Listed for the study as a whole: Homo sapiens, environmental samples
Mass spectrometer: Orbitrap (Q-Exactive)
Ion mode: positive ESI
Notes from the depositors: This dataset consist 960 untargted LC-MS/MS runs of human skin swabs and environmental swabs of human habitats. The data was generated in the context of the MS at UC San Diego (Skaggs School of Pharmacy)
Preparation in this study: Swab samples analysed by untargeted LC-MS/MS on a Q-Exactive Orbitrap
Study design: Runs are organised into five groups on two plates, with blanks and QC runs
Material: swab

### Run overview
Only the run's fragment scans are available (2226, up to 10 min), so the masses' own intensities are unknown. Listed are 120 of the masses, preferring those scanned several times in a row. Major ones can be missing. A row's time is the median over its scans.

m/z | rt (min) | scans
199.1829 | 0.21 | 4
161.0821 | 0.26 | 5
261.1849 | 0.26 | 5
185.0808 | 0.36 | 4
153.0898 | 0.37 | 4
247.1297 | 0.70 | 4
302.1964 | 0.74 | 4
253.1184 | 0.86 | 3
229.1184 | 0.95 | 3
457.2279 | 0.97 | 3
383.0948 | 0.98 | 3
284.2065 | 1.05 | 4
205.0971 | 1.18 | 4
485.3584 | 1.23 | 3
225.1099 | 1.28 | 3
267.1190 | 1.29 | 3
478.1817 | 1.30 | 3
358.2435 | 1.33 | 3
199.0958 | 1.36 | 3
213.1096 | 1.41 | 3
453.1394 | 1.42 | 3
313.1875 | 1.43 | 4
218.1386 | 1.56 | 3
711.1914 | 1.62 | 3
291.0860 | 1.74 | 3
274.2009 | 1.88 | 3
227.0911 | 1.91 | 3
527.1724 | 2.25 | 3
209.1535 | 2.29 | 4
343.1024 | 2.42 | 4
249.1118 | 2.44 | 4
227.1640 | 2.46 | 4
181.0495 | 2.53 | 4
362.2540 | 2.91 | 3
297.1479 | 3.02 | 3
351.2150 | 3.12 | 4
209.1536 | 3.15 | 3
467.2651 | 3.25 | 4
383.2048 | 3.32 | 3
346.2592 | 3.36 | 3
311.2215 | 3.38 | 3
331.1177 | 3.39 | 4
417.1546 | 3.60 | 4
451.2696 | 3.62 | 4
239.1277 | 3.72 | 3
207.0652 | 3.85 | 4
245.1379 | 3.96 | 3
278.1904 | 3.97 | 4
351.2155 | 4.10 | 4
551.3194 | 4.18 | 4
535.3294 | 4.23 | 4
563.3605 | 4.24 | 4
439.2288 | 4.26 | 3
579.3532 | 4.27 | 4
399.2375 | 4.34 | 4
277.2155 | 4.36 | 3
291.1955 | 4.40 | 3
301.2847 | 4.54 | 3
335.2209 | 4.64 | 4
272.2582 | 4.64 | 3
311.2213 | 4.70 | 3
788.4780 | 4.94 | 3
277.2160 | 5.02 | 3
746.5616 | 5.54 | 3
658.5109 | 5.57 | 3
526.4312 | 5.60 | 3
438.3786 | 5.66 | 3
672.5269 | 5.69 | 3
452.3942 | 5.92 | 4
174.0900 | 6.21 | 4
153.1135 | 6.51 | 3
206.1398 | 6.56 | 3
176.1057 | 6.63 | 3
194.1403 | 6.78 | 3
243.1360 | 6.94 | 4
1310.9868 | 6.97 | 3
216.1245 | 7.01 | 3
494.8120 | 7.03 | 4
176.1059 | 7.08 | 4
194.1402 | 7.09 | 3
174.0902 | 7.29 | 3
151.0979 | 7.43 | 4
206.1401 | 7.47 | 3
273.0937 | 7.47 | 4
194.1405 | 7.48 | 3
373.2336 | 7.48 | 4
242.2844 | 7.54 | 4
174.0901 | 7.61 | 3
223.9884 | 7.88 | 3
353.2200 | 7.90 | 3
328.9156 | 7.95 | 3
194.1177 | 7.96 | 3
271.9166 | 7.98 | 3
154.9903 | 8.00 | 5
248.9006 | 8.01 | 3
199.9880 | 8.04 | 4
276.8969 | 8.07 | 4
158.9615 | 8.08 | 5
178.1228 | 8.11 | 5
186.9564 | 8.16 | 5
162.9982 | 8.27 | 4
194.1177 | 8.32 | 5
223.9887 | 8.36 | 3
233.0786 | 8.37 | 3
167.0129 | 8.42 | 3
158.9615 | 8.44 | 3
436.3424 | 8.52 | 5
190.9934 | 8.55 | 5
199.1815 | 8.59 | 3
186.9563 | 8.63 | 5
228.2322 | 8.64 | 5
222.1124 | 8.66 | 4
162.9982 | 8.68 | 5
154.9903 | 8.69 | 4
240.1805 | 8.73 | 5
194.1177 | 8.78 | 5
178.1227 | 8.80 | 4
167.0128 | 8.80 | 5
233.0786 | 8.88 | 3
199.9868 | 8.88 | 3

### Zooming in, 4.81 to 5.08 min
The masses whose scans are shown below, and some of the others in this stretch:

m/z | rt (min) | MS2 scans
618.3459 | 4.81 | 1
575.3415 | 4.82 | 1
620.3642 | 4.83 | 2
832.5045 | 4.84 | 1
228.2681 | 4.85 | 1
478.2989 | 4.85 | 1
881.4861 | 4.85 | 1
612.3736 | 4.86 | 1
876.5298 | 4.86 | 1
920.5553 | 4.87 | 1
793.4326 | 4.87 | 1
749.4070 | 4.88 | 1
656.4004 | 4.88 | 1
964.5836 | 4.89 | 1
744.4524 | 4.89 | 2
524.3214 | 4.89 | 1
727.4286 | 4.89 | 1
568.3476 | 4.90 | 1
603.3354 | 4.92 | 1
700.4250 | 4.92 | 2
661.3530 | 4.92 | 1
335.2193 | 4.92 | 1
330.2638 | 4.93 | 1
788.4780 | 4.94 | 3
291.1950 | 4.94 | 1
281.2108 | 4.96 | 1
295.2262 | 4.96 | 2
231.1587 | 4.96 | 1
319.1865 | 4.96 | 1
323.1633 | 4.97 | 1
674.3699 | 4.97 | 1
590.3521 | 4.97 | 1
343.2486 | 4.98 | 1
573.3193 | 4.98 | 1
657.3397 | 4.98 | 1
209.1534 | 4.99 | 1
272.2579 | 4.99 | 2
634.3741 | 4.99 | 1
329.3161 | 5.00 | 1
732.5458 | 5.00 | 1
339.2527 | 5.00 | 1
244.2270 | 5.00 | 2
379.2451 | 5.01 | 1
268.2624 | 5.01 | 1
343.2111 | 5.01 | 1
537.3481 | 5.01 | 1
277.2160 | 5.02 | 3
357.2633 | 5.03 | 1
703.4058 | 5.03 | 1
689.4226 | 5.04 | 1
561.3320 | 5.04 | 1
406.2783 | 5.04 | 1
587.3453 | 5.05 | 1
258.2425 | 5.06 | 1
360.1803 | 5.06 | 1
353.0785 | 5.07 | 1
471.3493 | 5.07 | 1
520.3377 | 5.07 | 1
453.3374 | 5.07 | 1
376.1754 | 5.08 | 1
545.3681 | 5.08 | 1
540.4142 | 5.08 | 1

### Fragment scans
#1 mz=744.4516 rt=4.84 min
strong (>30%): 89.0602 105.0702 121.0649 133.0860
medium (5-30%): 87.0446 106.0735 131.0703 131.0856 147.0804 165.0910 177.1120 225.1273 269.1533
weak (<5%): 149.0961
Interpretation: Ion C38H66NO13+, likely [M+NH4]+ of C38H62O13; structure open.
Annotated peaks:
87.0446 C4H7O2+
89.0602 C4H9O2+
105.0702 C8H9+
121.0649 C8H9O+
131.0703 C6H11O3+
131.0856 C10H11+
133.0860 C6H13O3+
147.0804 C10H11O+
149.0961 C10H13O+
165.0910 C10H13O2+
177.1120 C8H17O4+
225.1273 C16H17O+
269.1533 C18H21O2+

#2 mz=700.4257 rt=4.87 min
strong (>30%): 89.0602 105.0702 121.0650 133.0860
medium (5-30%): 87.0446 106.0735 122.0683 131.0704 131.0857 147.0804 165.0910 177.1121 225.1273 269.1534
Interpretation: Ion C36H62NO12+, likely [M+NH4]+ of C36H58O12; structure open.
Annotated peaks:
87.0446 C4H7O2+
89.0602 C4H9O2+
105.0702 C8H9+
121.0650 C8H9O+
131.0704 C6H11O3+
131.0857 C10H11+
133.0860 C6H13O3+
147.0804 C10H11O+
165.0910 C10H13O2+
177.1121 C8H17O4+
225.1273 C16H17O+
269.1534 C18H21O2+

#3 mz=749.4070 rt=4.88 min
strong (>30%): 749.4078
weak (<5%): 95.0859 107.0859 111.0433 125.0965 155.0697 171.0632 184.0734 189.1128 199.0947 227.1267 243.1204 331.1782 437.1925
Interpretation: Elutes with scan 1, and together they fit one molecule, C38H62O13, as [M+NH4]+ there and [M+Na]+ here. Without that clue: Small ions: 125.0965 C8H13O+, 107.0859 C8H11+, 95.0859 C7H11+.

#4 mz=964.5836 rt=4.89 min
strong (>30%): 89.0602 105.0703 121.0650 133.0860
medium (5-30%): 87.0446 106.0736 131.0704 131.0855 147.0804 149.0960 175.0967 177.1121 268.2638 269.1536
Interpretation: Tentative composition C48H86NO18+.
Annotated peaks:
87.0446 C4H7O2+
89.0602 C4H9O2+
105.0703 C8H9+
121.0650 C8H9O+
131.0704 C6H11O3+
131.0855 C10H11+
133.0860 C6H13O3+
147.0804 C10H11O+
149.0960 C10H13O+
175.0967 C8H15O4+
177.1121 C8H17O4+
268.2638 C17H34NO+
269.1536 C18H21O2+

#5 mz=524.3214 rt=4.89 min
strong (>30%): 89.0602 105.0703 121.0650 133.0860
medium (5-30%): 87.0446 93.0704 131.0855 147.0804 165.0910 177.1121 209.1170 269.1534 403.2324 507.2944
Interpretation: Tentative composition C28H46NO8+.
Annotated peaks:
87.0446 C4H7O2+
93.0704 C7H9+
105.0703 C8H9+
121.0650 C8H9O+
131.0855 C10H11+
147.0804 C10H11O+
165.0910 C10H13O2+
209.1170 C12H17O3+
269.1534 C18H21O2+
403.2324 C20H35O8+
507.2944 C28H43O8+

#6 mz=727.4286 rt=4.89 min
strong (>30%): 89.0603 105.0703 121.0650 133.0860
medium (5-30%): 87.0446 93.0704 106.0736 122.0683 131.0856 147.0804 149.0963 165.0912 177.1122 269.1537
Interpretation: Comes out with scan 1, and the two masses fit one molecule, C38H62O13, as [M+NH4]+ there and [M+H]+ here. Going by this scan only: Small ions: 149.0963 C10H13O+, 133.0860 C6H13O3+, 131.0856 C10H11+, 121.0650 C8H9O+, 105.0703 C8H9+, 93.0704 C7H9+, 89.0603 C4H9O2+, 87.0446 C4H7O2+.

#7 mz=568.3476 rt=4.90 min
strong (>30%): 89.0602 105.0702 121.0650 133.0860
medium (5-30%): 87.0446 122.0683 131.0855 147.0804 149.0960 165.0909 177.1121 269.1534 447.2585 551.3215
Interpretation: Ion C30H50NO9+, likely [M+NH4]+ of C30H46O9; structure open.
Possible structures for C30H46O9 [M+NH4]+ (probability):
CC(c1ccccc1)c1ccc(OCCOCCOCCOCCOCCOCCOCCOCCO)cc1 (in silico) (0.10)
not listed (0.90)
Annotated peaks:
87.0446 C4H7O2+
89.0602 C4H9O2+
105.0702 C8H9+
121.0650 C8H9O+
131.0855 C10H11+
133.0860 C6H13O3+
147.0804 C10H11O+
149.0960 C10H13O+
165.0909 C10H13O2+
177.1121 C8H17O4+
269.1534 C18H21O2+
447.2585 C22H39O9+
551.3215 C30H47O9+

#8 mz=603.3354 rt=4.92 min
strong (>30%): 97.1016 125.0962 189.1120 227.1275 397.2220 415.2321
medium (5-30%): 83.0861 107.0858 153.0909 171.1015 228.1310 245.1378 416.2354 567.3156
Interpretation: Tentative composition C30H51O12+.
Annotated peaks:
83.0861 C6H11+
97.1016 C7H13+
107.0858 C8H11+
125.0962 C8H13O+
153.0909 C9H13O2+
171.1015 C9H15O3+
189.1120 C9H17O4+
227.1275 C12H19O4+
245.1378 C12H21O5+
397.2220 C21H33O7+
415.2321 C21H35O8+
567.3156 C30H47O10+

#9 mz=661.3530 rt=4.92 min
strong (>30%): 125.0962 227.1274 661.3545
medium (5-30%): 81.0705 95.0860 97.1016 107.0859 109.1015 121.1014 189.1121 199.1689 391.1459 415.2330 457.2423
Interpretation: Tentative composition C34H54NaO11+. Another ion of the same compound would help confirm this.
Annotated peaks:
81.0705 C6H9+
95.0860 C7H11+
97.1016 C7H13+
107.0859 C8H11+
109.1015 C8H13+
121.1014 C9H13+
125.0962 C8H13O+
189.1121 C9H17O4+
199.1689 C12H23O2+
227.1274 C12H19O4+
415.2330 C21H35O8+
661.3545 C34H54NaO11+ (precursor)

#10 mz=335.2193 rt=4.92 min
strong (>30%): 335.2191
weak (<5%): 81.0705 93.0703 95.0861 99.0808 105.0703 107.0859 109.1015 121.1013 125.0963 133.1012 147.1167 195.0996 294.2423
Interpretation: The ion is C18H32NaO4+.
Annotated peaks:
81.0705 C6H9+
93.0703 C7H9+
95.0861 C7H11+
99.0808 C6H11O+
105.0703 C8H9+
107.0859 C8H11+
109.1015 C8H13+
121.1013 C9H13+
125.0963 C8H13O+
133.1012 C10H13+
147.1167 C11H15+
195.0996 C9H16NaO3+
335.2191 C18H32NaO4+ (precursor)

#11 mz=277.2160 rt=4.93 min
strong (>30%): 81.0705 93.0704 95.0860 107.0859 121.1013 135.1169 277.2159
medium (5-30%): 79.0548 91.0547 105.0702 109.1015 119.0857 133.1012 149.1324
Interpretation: The ion is C18H29O2+.
Annotated peaks:
79.0548 C6H7+
81.0705 C6H9+
91.0547 C7H7+
93.0704 C7H9+
95.0860 C7H11+
105.0702 C8H9+
107.0859 C8H11+
109.1015 C8H13+
119.0857 C9H11+
121.1013 C9H13+
133.1012 C10H13+
135.1169 C10H15+
149.1324 C11H17+
277.2159 C18H29O2+ (precursor)

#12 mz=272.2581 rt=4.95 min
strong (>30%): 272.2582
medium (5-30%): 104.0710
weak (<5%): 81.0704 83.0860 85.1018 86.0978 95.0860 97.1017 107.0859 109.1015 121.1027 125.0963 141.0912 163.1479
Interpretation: Ion C16H34NO2+, likely [M+H]+ of C16H33NO2; structure open.
Annotated peaks:
81.0704 C6H9+
83.0860 C6H11+
85.1018 C6H13+
95.0860 C7H11+
97.1017 C7H13+
104.0710 C4H10NO2+
107.0859 C8H11+
109.1015 C8H13+
125.0963 C8H13O+
141.0912 C8H13O2+
272.2582 C16H34NO2+ (precursor)

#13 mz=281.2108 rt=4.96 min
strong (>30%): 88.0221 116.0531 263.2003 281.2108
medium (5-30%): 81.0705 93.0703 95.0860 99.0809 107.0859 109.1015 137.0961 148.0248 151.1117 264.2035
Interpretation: Ion C17H29O3+, likely [M+H]+ of C17H28O3; structure open. Some main peaks are unassigned, so the spectrum may be mixed.

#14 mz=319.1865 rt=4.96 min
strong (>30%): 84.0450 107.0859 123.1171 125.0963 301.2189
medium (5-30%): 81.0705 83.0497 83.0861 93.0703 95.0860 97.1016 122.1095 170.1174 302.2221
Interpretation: Ion C14H27N2O6+, likely [M+NH4]+ of C14H23NO6; structure open. Likely class: Fatty Acyls. Another ion of the same compound would help confirm this.
Annotated peaks:
81.0705 C6H9+
83.0497 C5H7O+
83.0861 C6H11+
84.0450 C4H6NO+
93.0703 C7H9+
95.0860 C7H11+
97.1016 C7H13+
107.0859 C8H11+
123.1171 C9H15+
125.0963 C8H13O+
170.1174 C9H16NO2+

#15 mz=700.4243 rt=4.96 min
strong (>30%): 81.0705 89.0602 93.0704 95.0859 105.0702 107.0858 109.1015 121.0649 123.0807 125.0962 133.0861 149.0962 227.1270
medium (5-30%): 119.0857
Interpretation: Tentative composition C36H62NO12+. This scan alone may not settle the call.
Annotated peaks:
81.0705 C6H9+
89.0602 C4H9O2+
93.0704 C7H9+
95.0859 C7H11+
105.0702 C8H9+
107.0858 C8H11+
109.1015 C8H13+
119.0857 C9H11+
121.0649 C8H9O+
125.0962 C8H13O+
133.0861 C6H13O3+
149.0962 C10H13O+
227.1270 C12H19O4+

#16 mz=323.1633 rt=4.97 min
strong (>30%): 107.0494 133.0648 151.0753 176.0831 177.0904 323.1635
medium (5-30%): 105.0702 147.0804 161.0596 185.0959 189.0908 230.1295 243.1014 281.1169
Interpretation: Precursor loses C3H6 to 281.1169. Tentative formulas, best first: C21H23O3+, score 0.86. Assuming C21H23O3+: peaks explained: 281.1169 C18H17O3+, 243.1014 C15H15O3+, 189.0908 C12H13O2+, 185.0959 C13H13O+, 177.0904 C11H13O2+, 161.0596 C10H9O2+, 151.0753 C9H11O2+, 147.0804 C10H11O+, 133.0648 C9H9O+, 107.0494 C7H7O+, 105.0702 C8H9+.

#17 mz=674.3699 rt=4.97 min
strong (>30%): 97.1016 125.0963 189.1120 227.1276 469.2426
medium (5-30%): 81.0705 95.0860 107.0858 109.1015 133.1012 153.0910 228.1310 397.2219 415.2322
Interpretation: Small ions: 133.1012 C10H13+, 125.0963 C8H13O+, 109.1015 C8H13+, 107.0858 C8H11+, 97.1016 C7H13+, 95.0860 C7H11+, 81.0705 C6H9+.

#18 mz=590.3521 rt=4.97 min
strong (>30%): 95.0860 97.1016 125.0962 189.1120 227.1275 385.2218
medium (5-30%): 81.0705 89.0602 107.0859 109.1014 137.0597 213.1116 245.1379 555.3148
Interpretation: Tentative composition C29H52NO11+.
Annotated peaks:
81.0705 C6H9+
89.0602 C4H9O2+
95.0860 C7H11+
97.1016 C7H13+
107.0859 C8H11+
109.1014 C8H13+
125.0962 C8H13O+
137.0597 C8H9O2+
189.1120 C9H17O4+
213.1116 C11H17O4+
227.1275 C12H19O4+
245.1379 C12H21O5+
385.2218 C20H33O7+
555.3148 C29H47O10+

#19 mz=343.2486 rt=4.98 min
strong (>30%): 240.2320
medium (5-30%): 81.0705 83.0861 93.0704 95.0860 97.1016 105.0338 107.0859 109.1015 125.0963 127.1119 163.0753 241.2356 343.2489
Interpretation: Tentative composition C19H35O5+. This scan alone may not settle the call.
Annotated peaks:
81.0705 C6H9+
83.0861 C6H11+
93.0704 C7H9+
95.0860 C7H11+
97.1016 C7H13+
105.0338 C7H5O+
107.0859 C8H11+
109.1015 C8H13+
125.0963 C8H13O+
127.1119 C8H15O+
163.0753 C10H11O2+
343.2489 C19H35O5+ (precursor)

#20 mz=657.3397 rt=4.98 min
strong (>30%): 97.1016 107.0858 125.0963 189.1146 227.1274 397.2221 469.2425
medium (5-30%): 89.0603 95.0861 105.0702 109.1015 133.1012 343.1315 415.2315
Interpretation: Small ions: 133.1012 C10H13+, 125.0963 C8H13O+, 109.1015 C8H13+, 107.0858 C8H11+, 105.0702 C8H9+, 97.1016 C7H13+, 95.0861 C7H11+, 89.0603 C4H9O2+.

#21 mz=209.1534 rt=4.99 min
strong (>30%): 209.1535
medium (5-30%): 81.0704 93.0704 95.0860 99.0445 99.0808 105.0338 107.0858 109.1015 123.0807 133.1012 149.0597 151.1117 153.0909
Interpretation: Ion C13H21O2+, likely [M+H]+ of C13H20O2; structure open.
Possible structures for C13H20O2 [M+H]+ (probability):
CC(=O)C=CC12OC1(C)CCCC2(C)C (0.05)
hydroxy-beta-ionone, CC(=O)C=CC1=C(C)CC(O)CC1(C)C (0.05)
not listed (0.90)
Annotated peaks:
81.0704 C6H9+
93.0704 C7H9+
95.0860 C7H11+
99.0445 C5H7O2+
99.0808 C6H11O+
105.0338 C7H5O+
107.0858 C8H11+
109.1015 C8H13+
133.1012 C10H13+
151.1117 C10H15O+
153.0909 C9H13O2+
209.1535 C13H21O2+ (precursor)

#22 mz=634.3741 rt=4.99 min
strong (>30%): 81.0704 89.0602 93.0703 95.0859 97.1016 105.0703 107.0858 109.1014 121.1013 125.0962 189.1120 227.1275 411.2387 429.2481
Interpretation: Small ions: 125.0962 C8H13O+, 121.1013 C9H13+, 109.1014 C8H13+, 107.0858 C8H11+, 105.0703 C8H9+, 97.1016 C7H13+, 95.0859 C7H11+, 93.0703 C7H9+, 89.0602 C4H9O2+, 81.0704 C6H9+.

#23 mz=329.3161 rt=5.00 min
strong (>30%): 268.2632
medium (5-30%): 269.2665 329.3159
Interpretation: [M+H]+ of C19H40N2O2; probably N,N-dimethyl-3-(tetradecanoylamino)propan-1-amine oxide, CCCCCCCCCCCCCC(=O)NCCC[N+](C)(C)[O-] or a near isomer. Likely class: Fatty Acyls.
Annotated peaks:
268.2632 C17H34NO+
329.3159 C19H41N2O2+ (precursor)

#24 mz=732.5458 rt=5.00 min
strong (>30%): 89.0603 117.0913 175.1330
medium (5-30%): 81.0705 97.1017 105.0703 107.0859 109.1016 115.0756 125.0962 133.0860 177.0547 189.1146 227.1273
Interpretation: [M+NH4]+ of C36H74O13; best candidate, uncertain: PPG (12), CC(O)COC(C)COC(C)COC(C)COC(C)COC(C)COC(C)COC(C)COC(C)COC(C)COC(C)COC(C)CO. Likely class: Organooxygen compounds.
Possible structures for C36H74O13 [M+NH4]+ (probability):
PPG (12), CC(O)COC(C)COC(C)COC(C)COC(C)COC(C)COC(C)COC(C)COC(C)COC(C)COC(C)COC(C)CO (0.66)
OCCCOCCCOCCCOCCCOCCCOCCCOCCCOCCCOCCCOCCCOCCCOCCCO (0.05)
not listed (0.29)
Annotated peaks:
81.0705 C6H9+
89.0603 C4H9O2+
97.1017 C7H13+
105.0703 C8H9+
107.0859 C8H11+
109.1016 C8H13+
115.0756 C6H11O2+
117.0913 C6H13O2+
125.0962 C8H13O+
133.0860 C6H13O3+
175.1330 C9H19O3+
177.0547 C10H9O3+
189.1146 C12H15NO+•
227.1273 C12H19O4+

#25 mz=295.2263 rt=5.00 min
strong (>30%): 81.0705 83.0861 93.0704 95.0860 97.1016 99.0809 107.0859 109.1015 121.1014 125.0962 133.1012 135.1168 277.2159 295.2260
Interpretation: The ion is C18H31O3+.
Annotated peaks:
81.0705 C6H9+
83.0861 C6H11+
93.0704 C7H9+
95.0860 C7H11+
97.1016 C7H13+
99.0809 C6H11O+
107.0859 C8H11+
109.1015 C8H13+
121.1014 C9H13+
125.0962 C8H13O+
133.1012 C10H13+
135.1168 C10H15+
277.2159 C18H29O2+
295.2260 C18H31O3+ (precursor)

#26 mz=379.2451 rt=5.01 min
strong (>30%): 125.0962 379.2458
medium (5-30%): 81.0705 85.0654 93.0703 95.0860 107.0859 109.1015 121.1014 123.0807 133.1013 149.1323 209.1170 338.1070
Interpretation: Small ions: 149.1323 C11H17+, 133.1013 C10H13+, 125.0962 C8H13O+, 121.1014 C9H13+, 109.1015 C8H13+, 107.0859 C8H11+, 95.0860 C7H11+, 93.0703 C7H9+, 85.0654 C5H9O+, 81.0705 C6H9+. Tentative formulas, best first: C20H36NaO5+, score 0.16; C17H35N2O7+, score 0.09.

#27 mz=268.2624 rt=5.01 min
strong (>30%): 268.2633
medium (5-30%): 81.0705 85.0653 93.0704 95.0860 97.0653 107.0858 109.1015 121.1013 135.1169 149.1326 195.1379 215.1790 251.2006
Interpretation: Small ions: 109.1015 C8H13+, 97.0653 C6H9O+, 95.0860 C7H11+, 85.0653 C5H9O+, 81.0705 C6H9+.

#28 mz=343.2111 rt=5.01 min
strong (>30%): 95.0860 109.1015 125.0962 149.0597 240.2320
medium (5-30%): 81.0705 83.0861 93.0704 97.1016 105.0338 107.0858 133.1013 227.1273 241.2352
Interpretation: Tentative composition C18H31O6+.
Annotated peaks:
81.0705 C6H9+
83.0861 C6H11+
93.0704 C7H9+
95.0860 C7H11+
97.1016 C7H13+
105.0338 C7H5O+
107.0858 C8H11+
109.1015 C8H13+
125.0962 C8H13O+
133.1013 C10H13+
149.0597 C9H9O2+
227.1273 C12H19O4+

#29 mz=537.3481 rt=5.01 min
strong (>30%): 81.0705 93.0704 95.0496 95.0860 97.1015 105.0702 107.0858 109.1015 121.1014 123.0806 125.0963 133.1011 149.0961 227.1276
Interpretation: Small ions: 149.0961 C10H13O+, 133.1011 C10H13+, 125.0963 C8H13O+, 121.1014 C9H13+, 109.1015 C8H13+, 107.0858 C8H11+, 105.0702 C8H9+, 97.1015 C7H13+, 95.0860 C7H11+, 95.0496 C6H7O+, 93.0704 C7H9+, 81.0705 C6H9+.

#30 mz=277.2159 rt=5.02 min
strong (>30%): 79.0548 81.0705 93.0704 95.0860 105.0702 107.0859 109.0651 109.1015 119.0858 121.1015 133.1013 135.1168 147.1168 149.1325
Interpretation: Level 3: C18H28O2 | [M+H]+ | FA 18:4 or isomer.
Annotated peaks:
79.0548 C6H7+
81.0705 C6H9+
93.0704 C7H9+
95.0860 C7H11+
105.0702 C8H9+
107.0859 C8H11+
109.0651 C7H9O+
109.1015 C8H13+
119.0858 C9H11+
121.1015 C9H13+
133.1013 C10H13+
135.1168 C10H15+
147.1168 C11H15+
149.1325 C11H17+

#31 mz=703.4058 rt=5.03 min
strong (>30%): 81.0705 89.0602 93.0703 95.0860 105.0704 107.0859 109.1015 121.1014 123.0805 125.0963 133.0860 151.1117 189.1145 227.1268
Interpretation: Small ions: 151.1117 C10H15O+, 133.0860 C6H13O3+, 125.0963 C8H13O+, 121.1014 C9H13+, 109.1015 C8H13+, 107.0859 C8H11+, 105.0704 C8H9+, 95.0860 C7H11+, 93.0703 C7H9+, 89.0602 C4H9O2+, 81.0705 C6H9+.

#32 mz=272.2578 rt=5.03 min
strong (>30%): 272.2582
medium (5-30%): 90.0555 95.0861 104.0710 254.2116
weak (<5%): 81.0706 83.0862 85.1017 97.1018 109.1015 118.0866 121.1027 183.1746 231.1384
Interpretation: Ion C16H34NO2+, likely [M+H]+ of C16H33NO2; structure open.
Annotated peaks:
81.0706 C6H9+
83.0862 C6H11+
85.1017 C6H13+
90.0555 C3H8NO2+
95.0861 C7H11+
97.1018 C7H13+
104.0710 C4H10NO2+
109.1015 C8H13+
118.0866 C5H12NO2+
183.1746 C12H23O+
272.2582 C16H34NO2+ (precursor)

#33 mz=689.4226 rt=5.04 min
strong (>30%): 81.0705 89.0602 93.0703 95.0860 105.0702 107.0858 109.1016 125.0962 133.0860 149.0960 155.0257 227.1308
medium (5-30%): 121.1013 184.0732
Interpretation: Small ions: 149.0960 C10H13O+, 133.0860 C6H13O3+, 125.0962 C8H13O+, 121.1013 C9H13+, 109.1016 C8H13+, 107.0858 C8H11+, 105.0702 C8H9+, 95.0860 C7H11+, 93.0703 C7H9+, 89.0602 C4H9O2+, 81.0705 C6H9+. Tentative formulas, best first: C34H61N2O12+, score 0.09.

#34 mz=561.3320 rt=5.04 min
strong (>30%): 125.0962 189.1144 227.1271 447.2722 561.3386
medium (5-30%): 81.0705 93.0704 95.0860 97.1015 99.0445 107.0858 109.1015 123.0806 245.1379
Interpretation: Small ions: 125.0962 C8H13O+, 109.1015 C8H13+, 107.0858 C8H11+, 99.0445 C5H7O2+, 97.1015 C7H13+, 95.0860 C7H11+, 93.0704 C7H9+, 81.0705 C6H9+. Tentative formulas, best first: C34H45N2O5+, score 0.30.

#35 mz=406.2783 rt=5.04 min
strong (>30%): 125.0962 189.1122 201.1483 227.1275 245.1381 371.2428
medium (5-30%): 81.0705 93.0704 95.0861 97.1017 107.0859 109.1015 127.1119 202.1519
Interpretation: Tentative composition C20H40NO7+.
Annotated peaks:
81.0705 C6H9+
93.0704 C7H9+
95.0861 C7H11+
97.1017 C7H13+
107.0859 C8H11+
109.1015 C8H13+
125.0962 C8H13O+
127.1119 C8H15O+
189.1122 C9H17O4+
201.1483 C11H21O3+
245.1381 C12H21O5+
371.2428 C20H35O6+

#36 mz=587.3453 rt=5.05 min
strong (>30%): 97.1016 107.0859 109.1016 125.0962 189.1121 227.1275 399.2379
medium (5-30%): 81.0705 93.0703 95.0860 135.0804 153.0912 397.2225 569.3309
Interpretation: Tentative composition C30H51O11+.
Annotated peaks:
81.0705 C6H9+
93.0703 C7H9+
95.0860 C7H11+
97.1016 C7H13+
107.0859 C8H11+
109.1016 C8H13+
125.0962 C8H13O+
153.0912 C9H13O2+
189.1121 C9H17O4+
227.1275 C12H19O4+
397.2225 C21H33O7+
399.2379 C21H35O7+
569.3309 C30H49O10+

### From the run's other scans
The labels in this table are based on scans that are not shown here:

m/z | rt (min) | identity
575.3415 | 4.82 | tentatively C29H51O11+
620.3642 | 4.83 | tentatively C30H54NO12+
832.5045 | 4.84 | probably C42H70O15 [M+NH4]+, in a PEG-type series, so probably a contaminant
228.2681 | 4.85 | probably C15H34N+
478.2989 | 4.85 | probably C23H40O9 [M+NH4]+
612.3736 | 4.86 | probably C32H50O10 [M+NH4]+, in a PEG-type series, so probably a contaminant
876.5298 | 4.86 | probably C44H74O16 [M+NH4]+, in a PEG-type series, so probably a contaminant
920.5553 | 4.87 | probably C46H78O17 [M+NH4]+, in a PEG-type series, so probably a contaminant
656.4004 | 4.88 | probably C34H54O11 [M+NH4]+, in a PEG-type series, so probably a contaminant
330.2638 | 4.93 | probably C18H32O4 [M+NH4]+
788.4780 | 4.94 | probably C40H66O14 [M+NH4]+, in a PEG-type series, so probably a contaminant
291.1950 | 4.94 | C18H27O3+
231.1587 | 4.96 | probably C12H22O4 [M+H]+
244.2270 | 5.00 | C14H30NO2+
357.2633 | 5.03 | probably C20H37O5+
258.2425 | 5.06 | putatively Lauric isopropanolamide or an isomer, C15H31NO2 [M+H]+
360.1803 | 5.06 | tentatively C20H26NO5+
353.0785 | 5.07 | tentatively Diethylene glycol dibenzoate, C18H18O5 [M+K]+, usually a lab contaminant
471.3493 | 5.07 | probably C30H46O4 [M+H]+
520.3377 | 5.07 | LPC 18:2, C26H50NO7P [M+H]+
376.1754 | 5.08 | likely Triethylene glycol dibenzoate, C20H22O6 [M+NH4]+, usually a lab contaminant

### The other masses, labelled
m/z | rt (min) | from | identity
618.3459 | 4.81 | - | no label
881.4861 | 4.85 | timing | probably [M+Na]+ of the molecule that gives 876.5298 (C44H74O16), in a PEG-type series, so probably a contaminant
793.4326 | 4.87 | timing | probably [M+Na]+ of the molecule that gives 788.4780 (C40H66O14), in a PEG-type series, so probably a contaminant
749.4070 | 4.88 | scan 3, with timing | probably [M+Na]+ of the molecule that gives 744.4524 (C38H62O13), in a PEG-type series, so probably a contaminant
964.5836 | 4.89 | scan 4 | tentatively C48H86NO18+, in a PEG-type series, so probably a contaminant
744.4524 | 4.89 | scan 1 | probably C38H62O13 [M+NH4]+, in a PEG-type series, so probably a contaminant
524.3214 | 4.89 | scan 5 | tentatively C28H46NO8+, in a PEG-type series, so probably a contaminant
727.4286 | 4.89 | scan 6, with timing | probably [M+H]+ of the molecule that gives 744.4524 (C38H62O13), in a PEG-type series, so probably a contaminant
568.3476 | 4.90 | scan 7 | probably C30H46O9 [M+NH4]+, in a PEG-type series, so probably a contaminant
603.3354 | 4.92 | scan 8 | tentatively C30H51O12+
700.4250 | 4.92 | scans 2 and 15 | probably C36H58O12 [M+NH4]+, in a PEG-type series, so probably a contaminant
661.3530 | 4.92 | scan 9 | tentatively C34H54NaO11+
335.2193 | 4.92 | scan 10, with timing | probably [M+Na]+ of the molecule that gives 330.2638 (C18H32O4)
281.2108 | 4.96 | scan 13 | probably C17H28O3 [M+H]+ (the spectrum may be mixed)
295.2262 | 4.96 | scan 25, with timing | probably [M+H-H2O]+ of the molecule that gives 330.2638 (C18H32O4)
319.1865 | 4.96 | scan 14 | probably C14H23NO6 [M+NH4]+
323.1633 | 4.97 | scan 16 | no label
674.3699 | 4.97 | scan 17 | no label
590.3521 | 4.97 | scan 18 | tentatively C29H52NO11+
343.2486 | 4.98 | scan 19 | tentatively C19H35O5+
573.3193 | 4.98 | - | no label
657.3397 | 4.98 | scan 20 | no label
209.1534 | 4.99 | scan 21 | probably C13H20O2 [M+H]+
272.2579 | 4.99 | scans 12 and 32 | probably C16H33NO2 [M+H]+
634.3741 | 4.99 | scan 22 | no label
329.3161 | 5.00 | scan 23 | likely N,N-dimethyl-3-(tetradecanoylamino)propan-1-amine oxide or an isomer, C19H40N2O2 [M+H]+, usually a lab contaminant
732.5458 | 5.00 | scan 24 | tentatively PPG (12), C36H74O13 [M+NH4]+, usually a lab contaminant
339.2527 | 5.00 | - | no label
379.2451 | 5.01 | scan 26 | no label
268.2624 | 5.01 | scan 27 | no label
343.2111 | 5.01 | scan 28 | tentatively C18H31O6+
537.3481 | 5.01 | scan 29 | no label
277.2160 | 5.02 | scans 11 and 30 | tentatively FA 18:4 or an isomer, C18H28O2 [M+H]+
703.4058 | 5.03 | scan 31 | no label
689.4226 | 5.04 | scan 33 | no label
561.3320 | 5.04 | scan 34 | no label
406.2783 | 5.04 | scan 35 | tentatively C20H40NO7+
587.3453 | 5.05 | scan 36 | tentatively C30H51O11+
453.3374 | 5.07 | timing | probably [M+H-H2O]+ of the molecule that gives 471.3493 (C30H46O4)
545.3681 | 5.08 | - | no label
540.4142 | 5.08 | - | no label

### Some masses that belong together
- At 4.86 min, 2 masses probably come from one molecule, C44H74O16, in a PEG-type series, so probably a contaminant: 876.5298 [M+NH4]+ and 881.4861 [M+Na]+.
- At 4.89 min, 3 masses probably come from one molecule, C38H62O13, in a PEG-type series, so probably a contaminant: 744.4524 [M+NH4]+, 727.4286 [M+H]+ and 749.4070 [M+Na]+.
- At 4.93 min, 3 masses probably come from one molecule, C18H32O4: 330.2638 [M+NH4]+, 335.2193 [M+Na]+ and 295.2262 [M+H-H2O]+.
- At 4.94 min, 2 masses probably come from one molecule, C40H66O14, in a PEG-type series, so probably a contaminant: 788.4780 [M+NH4]+ and 793.4326 [M+Na]+.
- At 5.07 min, 2 masses probably come from one molecule, C30H46O4: 471.3493 [M+H]+ and 453.3374 [M+H-H2O]+.